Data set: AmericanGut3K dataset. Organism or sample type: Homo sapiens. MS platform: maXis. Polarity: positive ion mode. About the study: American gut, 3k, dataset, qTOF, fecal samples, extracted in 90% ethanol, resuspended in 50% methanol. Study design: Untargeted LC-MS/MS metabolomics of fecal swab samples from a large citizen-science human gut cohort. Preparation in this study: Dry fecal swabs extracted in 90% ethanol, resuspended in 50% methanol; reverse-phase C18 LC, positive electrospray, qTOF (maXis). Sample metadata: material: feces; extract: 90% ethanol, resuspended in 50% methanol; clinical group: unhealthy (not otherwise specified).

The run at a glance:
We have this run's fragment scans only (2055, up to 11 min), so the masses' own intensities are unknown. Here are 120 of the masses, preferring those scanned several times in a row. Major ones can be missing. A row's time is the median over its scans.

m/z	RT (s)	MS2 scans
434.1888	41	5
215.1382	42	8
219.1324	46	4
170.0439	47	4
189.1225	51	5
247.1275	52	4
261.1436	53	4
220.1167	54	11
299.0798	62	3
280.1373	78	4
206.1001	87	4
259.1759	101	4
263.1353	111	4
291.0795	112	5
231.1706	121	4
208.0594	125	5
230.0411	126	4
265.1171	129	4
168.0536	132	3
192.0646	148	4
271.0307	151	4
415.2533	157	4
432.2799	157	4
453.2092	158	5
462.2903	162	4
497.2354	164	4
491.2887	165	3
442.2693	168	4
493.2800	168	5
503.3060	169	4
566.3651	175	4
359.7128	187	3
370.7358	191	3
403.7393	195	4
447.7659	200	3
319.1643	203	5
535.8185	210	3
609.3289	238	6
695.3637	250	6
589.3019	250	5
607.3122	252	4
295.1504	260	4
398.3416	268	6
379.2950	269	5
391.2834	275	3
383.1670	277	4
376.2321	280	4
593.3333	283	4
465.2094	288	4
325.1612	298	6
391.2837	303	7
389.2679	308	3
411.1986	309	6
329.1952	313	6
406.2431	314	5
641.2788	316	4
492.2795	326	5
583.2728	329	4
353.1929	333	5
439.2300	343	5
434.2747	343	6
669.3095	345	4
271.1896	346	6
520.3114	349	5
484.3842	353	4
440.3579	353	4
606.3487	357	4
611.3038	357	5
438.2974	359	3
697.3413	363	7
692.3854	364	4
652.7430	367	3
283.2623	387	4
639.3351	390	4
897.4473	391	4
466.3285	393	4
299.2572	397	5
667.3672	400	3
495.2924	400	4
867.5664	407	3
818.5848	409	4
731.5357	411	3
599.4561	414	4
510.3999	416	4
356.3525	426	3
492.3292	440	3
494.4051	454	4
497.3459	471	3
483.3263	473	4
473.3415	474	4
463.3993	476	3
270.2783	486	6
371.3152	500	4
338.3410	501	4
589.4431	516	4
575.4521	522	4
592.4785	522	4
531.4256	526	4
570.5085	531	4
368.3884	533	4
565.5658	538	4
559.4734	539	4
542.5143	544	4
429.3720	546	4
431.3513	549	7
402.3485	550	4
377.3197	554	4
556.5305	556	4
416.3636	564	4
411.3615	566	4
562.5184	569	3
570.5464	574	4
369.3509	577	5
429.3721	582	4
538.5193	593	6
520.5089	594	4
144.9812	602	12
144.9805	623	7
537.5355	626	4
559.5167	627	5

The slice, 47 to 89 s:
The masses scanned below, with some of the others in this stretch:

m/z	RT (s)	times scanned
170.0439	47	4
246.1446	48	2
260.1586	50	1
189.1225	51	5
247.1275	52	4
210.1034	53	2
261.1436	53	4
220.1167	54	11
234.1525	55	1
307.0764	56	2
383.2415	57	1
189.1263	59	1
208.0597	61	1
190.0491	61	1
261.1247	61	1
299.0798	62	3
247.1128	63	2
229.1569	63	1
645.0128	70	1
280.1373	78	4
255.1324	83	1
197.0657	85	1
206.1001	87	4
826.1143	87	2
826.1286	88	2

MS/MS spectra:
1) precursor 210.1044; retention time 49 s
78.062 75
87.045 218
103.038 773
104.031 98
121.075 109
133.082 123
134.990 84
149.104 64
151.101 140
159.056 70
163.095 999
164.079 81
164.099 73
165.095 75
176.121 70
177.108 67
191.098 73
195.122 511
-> No confident formula. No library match.

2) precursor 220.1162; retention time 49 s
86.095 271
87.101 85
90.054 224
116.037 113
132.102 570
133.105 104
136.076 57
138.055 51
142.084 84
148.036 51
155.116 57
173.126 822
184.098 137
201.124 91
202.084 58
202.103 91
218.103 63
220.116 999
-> Ion formula probably C9H18NO5+.

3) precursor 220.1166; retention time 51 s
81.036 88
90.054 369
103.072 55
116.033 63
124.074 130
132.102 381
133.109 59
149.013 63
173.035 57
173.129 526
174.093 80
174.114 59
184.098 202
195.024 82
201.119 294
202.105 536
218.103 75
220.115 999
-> Likely formula C9H17NO5 ([M+H]+, ion C9H18NO5+).

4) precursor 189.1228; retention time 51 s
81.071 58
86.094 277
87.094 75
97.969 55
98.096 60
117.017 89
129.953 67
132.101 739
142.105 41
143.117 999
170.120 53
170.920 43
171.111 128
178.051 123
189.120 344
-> Likely formula C8H16N2O3 ([M+H]+, ion C8H17N2O3+). A better scan would help confirm this. Confidence 0.93.
Fragment ions:
  98.096: C6H12N+ (loss of C2H5NO3)
  132.101: C6H14NO2+ (loss of C2H3NO)
  143.117: C7H15N2O+ (loss of CH2O2)
  171.111: C8H15N2O2+ (loss of H2O)
Ranked candidates for C8H16N2O3 [M+H]+:
  Gly-Ile, CCC(C)C(NC(=O)CN)C(=O)O (0.15)
  not listed (0.85)

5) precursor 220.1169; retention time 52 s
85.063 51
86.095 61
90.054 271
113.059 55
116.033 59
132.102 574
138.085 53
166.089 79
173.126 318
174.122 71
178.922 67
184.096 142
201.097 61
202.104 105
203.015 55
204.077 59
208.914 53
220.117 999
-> Likely formula C9H17NO5 ([M+H]+, ion C9H18NO5+). Confidence 0.83.
Fragment ions:
  85.063: C5H9O+
  86.095: C5H12N+
  90.054: C3H8NO2+
  113.059: C6H9O2+
  116.033: C4H6NO3+
  132.102: C6H14NO2+ (loss of C3H4O3)
  184.096: C9H14NO3+ (loss of 2 H2O)
  220.117: C9H18NO5+ precursor
Ranked candidates for C9H17NO5 [M+H]+:
  pantothenic acid, CC(C)(CO)C(O)C(=O)NCCC(=O)O (0.35)
  not listed (0.65)

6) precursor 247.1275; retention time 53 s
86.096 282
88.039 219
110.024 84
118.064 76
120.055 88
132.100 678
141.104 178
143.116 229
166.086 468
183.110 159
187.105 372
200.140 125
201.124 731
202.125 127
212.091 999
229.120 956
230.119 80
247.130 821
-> Tentatively aspartylleucine, CC(C)CC(NC(=O)C(N)CC(=O)O)C(=O)O or a related isomer (C10H18N2O5, [M+H]+). Confidence 0.60.
Fragment ions:
  86.096: C5H12N+
  88.039: C3H6NO2+
  110.024: C5H4NO2+
  118.064: C8H8N+
  132.100: C6H14NO2+
  166.086: C9H12NO2+
  201.124: C9H17N2O3+ (loss of CH2O2)
  212.091: C10H14NO4+ (loss of H2O + NH3)
  247.130: C10H19N2O5+ precursor

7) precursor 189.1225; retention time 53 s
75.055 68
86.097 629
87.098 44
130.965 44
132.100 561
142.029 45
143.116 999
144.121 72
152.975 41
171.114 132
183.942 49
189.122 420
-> [M+H]+ of C8H16N2O3; probably Gly-Leu, CC(C)CC(NC(=O)CN)C(=O)O or a near isomer. A better scan would help confirm this. Confidence 0.76.
Fragment ions:
  75.055: C2H7N2O+
  132.100: C6H14NO2+ (loss of C2H3NO)
  143.116: C7H15N2O+ (loss of CH2O2)
  189.122: C8H17N2O3+ precursor

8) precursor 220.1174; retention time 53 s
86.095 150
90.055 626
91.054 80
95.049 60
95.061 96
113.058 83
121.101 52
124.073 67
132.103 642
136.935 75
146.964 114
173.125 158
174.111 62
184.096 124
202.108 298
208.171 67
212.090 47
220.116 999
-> Ion formula C9H18NO5+; adduct and structure open. A better scan would help confirm this.

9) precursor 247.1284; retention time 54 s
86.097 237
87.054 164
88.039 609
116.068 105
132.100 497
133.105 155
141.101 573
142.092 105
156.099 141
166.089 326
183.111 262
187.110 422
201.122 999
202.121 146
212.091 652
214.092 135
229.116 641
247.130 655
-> Likely formula C10H18N2O5 ([M+H]+, ion C10H19N2O5+). Confidence 0.83.
Fragment ions:
  86.097: C5H12N+
  87.054: C3H7N2O+
  88.039: C3H6NO2+
  141.101: C7H13N2O+
  183.111: C9H15N2O2+ (loss of CH2O2 + H2O)
  201.122: C9H17N2O3+ (loss of CH2O2)
  212.091: C10H14NO4+ (loss of H2O + NH3)
  229.116: C10H17N2O4+ (loss of H2O)
  247.130: C10H19N2O5+ precursor

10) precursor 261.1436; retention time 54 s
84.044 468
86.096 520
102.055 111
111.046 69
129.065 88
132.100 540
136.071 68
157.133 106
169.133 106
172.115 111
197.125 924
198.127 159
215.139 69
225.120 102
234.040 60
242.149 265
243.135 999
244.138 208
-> Ion formula C11H21N2O5+; adduct and structure open. A better scan would help confirm this.

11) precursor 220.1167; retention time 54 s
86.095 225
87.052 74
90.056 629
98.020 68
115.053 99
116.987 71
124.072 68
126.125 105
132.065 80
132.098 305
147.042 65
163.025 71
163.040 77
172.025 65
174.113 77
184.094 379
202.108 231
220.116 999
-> Likely formula C9H17NO5 ([M+H]+, ion C9H18NO5+). Confidence 0.87.
Fragment ions:
  86.095: C5H12N+
  90.056: C3H8NO2+
  132.065: C5H10NO3+ (loss of C4H8O2)
  174.113: C8H16NO3+ (loss of CH2O2)
  184.094: C9H14NO3+ (loss of 2 H2O)
  220.116: C9H18NO5+ precursor
Ranked candidates for C9H17NO5 [M+H]+:
  pantothenic acid, CC(C)(CO)C(O)C(=O)NCCC(=O)O (0.39)
  not listed (0.61)

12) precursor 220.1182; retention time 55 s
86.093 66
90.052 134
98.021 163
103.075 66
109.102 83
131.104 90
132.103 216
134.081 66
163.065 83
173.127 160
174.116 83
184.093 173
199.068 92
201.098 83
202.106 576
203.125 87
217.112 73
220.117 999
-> Tentatively pantothenic acid, CC(C)(CO)C(O)C(=O)NCCC(=O)O (C9H17NO5, [M+H]+).

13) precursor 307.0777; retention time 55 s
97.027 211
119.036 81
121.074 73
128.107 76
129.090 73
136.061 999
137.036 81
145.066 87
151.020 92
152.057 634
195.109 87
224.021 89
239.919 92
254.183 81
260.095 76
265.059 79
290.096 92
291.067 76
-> No confident formula. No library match.

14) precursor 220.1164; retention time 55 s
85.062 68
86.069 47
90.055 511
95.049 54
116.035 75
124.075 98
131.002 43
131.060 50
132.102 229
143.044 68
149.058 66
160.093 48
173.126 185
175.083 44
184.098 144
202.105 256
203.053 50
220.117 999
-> Tentatively pantothenic acid, CC(C)(CO)C(O)C(=O)NCCC(=O)O (C9H17NO5, [M+H]+). Confidence 0.58.
Fragment ions:
  90.055: C3H8NO2+
  95.049: C6H7O+
  124.075: C7H10NO+
  132.102: C6H14NO2+ (loss of C3H4O3)
  149.058: C9H9O2+
  202.105: C9H16NO4+ (loss of H2O)
  220.117: C9H18NO5+ precursor
Ranked candidates for C9H17NO5 [M+H]+:
  pantothenic acid, CC(C)(CO)C(O)C(=O)NCCC(=O)O (0.58)
  not listed (0.42)

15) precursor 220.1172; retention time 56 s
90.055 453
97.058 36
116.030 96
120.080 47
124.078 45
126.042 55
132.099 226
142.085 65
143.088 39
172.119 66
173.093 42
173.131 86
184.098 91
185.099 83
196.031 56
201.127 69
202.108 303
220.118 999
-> Tentatively pantothenic acid, CC(C)(CO)C(O)C(=O)NCCC(=O)O (C9H17NO5, [M+H]+). Confidence 0.58.
Fragment ions:
  90.055: C3H8NO2+
  120.080: C8H10N+
  142.085: C7H12NO2+ (loss of C2H6O3)
  202.108: C9H16NO4+ (loss of H2O)
  220.118: C9H18NO5+ precursor
Ranked candidates for C9H17NO5 [M+H]+:
  pantothenic acid, CC(C)(CO)C(O)C(=O)NCCC(=O)O (0.58)
  not listed (0.42)

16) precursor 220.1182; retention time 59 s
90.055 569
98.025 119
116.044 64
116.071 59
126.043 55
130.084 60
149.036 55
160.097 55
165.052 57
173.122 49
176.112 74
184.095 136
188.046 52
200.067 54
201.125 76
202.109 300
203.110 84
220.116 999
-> Tentatively pantothenic acid, CC(C)(CO)C(O)C(=O)NCCC(=O)O (C9H17NO5, [M+H]+).

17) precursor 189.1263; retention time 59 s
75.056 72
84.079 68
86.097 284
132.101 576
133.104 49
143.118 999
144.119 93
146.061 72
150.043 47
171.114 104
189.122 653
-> No confident formula. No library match.

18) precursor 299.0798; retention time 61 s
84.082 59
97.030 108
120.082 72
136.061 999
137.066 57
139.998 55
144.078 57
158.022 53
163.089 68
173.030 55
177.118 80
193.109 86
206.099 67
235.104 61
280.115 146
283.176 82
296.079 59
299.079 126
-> Tentative formulas, best first: C11H15N4O4S+ 0.11. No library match.

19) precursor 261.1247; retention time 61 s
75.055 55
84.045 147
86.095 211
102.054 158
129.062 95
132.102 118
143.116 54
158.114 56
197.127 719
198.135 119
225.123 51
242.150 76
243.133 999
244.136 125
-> Ion formula probably C14H17N2O3+. A better scan would help confirm this.

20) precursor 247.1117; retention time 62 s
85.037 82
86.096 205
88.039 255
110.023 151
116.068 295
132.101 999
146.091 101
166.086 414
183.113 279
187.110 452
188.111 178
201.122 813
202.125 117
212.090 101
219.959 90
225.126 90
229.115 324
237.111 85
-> Low-mass fragments fit 146.091 C5H12N3O2+, 88.039 C3H6NO2+, 86.096 C5H12N+. Commonly read as 86.096 (leucine or isoleucine immonium), though other structures fit. No confident formula. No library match.

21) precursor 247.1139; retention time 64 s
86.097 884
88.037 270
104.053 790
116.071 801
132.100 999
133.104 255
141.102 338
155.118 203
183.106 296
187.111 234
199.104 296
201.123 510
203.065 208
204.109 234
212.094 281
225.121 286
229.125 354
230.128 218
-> Neutral losses: HNCO to 204.109. No confident formula. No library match.

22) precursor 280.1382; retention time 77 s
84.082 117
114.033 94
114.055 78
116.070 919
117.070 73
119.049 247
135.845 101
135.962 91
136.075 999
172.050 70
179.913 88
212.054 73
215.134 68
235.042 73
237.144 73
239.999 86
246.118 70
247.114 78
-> Ion formula probably C11H22NO7+. A better scan would help confirm this. Confidence 0.78.
Fragment ions:
  114.055: C5H8NO2+
  116.070: C5H10NO2+
  117.070: C9H9+
  119.049: C8H7O+
  136.075: C8H10NO+

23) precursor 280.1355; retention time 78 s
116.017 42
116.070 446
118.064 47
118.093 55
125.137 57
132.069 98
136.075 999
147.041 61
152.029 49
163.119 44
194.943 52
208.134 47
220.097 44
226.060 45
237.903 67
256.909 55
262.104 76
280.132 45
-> Low-mass fragments fit 116.070 C5H10NO2+. Tentative formulas, best first: C15H22NO2S+ 0.41. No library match.

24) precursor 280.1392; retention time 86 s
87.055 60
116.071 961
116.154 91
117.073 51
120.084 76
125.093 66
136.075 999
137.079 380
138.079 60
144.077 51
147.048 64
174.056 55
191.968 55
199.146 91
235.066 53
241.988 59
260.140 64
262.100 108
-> Low-mass fragments fit 116.071 C5H10NO2+, 87.055 C3H7N2O+. Tentative formulas, best first: C11H22NO7+ 0.41; C12H18N5O3+ 0.11. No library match.

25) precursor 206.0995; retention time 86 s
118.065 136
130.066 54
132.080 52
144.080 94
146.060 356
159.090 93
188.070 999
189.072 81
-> Low-mass fragments fit 144.080 C10H10N+, 132.080 C9H10N+, 118.065 C8H8N+. No confident formula. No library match.

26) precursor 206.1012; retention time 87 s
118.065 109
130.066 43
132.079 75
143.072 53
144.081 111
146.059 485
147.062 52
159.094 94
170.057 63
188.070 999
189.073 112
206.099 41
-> Low-mass fragments fit 144.081 C10H10N+, 118.065 C8H8N+. No confident formula. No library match.

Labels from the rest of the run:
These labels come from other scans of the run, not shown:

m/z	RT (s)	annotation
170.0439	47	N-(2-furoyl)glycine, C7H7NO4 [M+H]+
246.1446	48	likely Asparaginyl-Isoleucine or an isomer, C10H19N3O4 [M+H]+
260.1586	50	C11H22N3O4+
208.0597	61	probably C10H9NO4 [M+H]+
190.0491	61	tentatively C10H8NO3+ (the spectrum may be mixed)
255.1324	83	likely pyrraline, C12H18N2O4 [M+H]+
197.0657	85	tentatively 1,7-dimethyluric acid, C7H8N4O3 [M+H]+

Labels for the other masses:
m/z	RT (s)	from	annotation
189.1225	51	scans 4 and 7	likely Gly-Leu or an isomer, C8H16N2O3 [M+H]+
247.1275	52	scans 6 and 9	tentatively aspartylleucine or an isomer, C10H18N2O5 [M+H]+
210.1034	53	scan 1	unlabelled
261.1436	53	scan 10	probably C11H21N2O5+
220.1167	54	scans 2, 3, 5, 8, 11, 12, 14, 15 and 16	tentatively pantothenic acid, C9H17NO5 [M+H]+
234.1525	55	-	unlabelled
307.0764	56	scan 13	unlabelled
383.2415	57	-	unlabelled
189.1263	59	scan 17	unlabelled
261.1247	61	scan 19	tentatively C14H17N2O3+
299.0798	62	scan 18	unlabelled
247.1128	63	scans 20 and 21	unlabelled
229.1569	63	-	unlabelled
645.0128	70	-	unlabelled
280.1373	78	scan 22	tentatively C11H22NO7+
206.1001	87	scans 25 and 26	unlabelled
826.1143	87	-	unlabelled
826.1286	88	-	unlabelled